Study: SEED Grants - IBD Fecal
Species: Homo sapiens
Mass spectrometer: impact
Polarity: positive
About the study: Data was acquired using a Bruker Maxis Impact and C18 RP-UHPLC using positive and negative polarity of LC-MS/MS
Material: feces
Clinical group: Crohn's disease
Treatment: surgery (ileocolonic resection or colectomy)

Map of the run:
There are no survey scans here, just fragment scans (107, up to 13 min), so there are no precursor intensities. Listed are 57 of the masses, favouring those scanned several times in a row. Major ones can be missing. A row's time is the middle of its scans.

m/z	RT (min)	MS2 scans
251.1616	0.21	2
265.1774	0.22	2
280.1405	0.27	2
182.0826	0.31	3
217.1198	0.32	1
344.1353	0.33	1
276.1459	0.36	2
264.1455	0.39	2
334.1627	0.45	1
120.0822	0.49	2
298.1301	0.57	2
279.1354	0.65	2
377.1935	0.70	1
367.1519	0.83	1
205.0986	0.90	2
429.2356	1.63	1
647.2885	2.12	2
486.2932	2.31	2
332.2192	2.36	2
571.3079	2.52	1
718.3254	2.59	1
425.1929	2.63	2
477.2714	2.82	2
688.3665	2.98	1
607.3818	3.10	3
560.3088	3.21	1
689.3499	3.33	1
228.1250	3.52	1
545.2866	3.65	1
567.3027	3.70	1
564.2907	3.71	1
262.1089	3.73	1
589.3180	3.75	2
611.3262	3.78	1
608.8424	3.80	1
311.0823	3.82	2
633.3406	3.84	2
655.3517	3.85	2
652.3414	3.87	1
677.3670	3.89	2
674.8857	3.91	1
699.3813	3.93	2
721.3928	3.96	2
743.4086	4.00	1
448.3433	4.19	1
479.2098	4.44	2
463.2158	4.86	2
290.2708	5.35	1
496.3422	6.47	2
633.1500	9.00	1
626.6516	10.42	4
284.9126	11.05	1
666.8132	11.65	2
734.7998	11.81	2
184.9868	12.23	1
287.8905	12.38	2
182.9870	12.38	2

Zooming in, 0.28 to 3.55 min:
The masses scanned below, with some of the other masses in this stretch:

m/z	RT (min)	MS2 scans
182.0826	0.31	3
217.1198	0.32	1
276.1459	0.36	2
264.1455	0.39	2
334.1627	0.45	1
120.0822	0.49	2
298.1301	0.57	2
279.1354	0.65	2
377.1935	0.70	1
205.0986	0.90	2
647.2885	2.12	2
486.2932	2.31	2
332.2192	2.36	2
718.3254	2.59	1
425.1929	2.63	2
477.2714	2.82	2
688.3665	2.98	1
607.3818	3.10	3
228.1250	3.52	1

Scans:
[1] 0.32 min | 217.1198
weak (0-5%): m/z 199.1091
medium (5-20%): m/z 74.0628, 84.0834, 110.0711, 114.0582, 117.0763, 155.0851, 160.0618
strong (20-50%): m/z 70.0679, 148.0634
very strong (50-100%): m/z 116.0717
[M+H]+ of C9H16N2O4; probably H-thr-pro-oh, CC(O)C(N)C(=O)N1CCCC1C(=O)O or a near isomer. Confidence 0.83. Likely class: Carboxylic acids and derivatives.
Assigned peaks: m/z 116.0717 C5H10NO2+ (C4H7NO2 lost)

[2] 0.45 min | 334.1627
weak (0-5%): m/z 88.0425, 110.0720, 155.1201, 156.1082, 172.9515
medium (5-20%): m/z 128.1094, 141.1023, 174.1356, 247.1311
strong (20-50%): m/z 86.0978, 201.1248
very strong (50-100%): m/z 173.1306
C13H24N3O7+; most likely C13H23N3O7 as [M+H]+. No structure assigned. Some main peaks are unassigned, so the spectrum may be mixed.

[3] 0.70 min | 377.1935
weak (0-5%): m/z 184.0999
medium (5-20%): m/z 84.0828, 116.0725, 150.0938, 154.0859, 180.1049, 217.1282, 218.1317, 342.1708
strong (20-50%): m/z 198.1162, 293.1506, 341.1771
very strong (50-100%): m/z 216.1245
C16H29N2O8+; most likely C16H28N2O8 as [M+H]+. No structure assigned. Confidence 0.90. Likely class: Carboxylic acids and derivatives.
Assigned peaks: m/z 154.0859 C8H12NO2+; m/z 293.1506 C15H21N2O4+
Candidates for C16H28N2O8 [M+H]+, with the chance of each: CC(C)C(NCC(=O)C(O)C(O)C(O)CO)C(=O)N1CCCC1C(=O)O (in silico), p=0.12; other, p=0.88

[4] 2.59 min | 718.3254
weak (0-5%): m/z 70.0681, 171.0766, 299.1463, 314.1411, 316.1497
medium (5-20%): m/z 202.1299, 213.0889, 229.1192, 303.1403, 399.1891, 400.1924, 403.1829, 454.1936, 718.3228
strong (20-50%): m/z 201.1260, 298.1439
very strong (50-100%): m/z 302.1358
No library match. No formula scored well.

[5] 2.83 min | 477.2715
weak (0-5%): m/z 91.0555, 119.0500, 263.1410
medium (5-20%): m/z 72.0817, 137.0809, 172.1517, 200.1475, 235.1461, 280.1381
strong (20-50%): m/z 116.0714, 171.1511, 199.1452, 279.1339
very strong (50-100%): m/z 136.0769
C24H37N4O6+; most likely C24H36N4O6 as [M+H]+. No structure assigned.

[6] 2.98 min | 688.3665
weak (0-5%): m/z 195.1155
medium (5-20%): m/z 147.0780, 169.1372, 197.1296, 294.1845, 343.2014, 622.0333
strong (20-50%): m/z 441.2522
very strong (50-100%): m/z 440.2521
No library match. Formula candidates: C35H55NNaO11+, score 0.09.

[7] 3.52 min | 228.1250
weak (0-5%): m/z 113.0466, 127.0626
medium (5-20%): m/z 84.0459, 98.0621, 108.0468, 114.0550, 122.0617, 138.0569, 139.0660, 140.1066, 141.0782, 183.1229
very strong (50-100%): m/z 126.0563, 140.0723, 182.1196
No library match. No formula scored well. Losses from the precursor: CH2O2 to 182.1196. Small ions: 114.0550 C5H8NO2+.

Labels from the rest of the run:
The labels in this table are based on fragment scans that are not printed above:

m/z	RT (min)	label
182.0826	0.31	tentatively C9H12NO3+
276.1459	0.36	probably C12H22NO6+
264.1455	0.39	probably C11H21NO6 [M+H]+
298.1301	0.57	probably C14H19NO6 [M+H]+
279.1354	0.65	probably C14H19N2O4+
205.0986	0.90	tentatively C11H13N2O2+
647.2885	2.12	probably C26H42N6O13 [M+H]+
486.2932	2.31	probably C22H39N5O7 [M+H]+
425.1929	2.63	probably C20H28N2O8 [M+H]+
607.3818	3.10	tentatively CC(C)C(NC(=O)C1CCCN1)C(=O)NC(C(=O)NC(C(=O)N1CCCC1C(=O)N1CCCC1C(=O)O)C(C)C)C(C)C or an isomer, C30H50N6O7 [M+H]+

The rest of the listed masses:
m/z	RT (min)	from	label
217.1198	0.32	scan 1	likely H-thr-pro-oh or an isomer, C9H16N2O4 [M+H]+
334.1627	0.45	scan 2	probably C13H23N3O7 [M+H]+ (the spectrum may be mixed)
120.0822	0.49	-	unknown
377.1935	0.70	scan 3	probably C16H28N2O8 [M+H]+
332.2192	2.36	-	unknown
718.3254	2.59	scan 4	unknown
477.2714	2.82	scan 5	probably C24H36N4O6 [M+H]+
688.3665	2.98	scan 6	unknown
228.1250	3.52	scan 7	unknown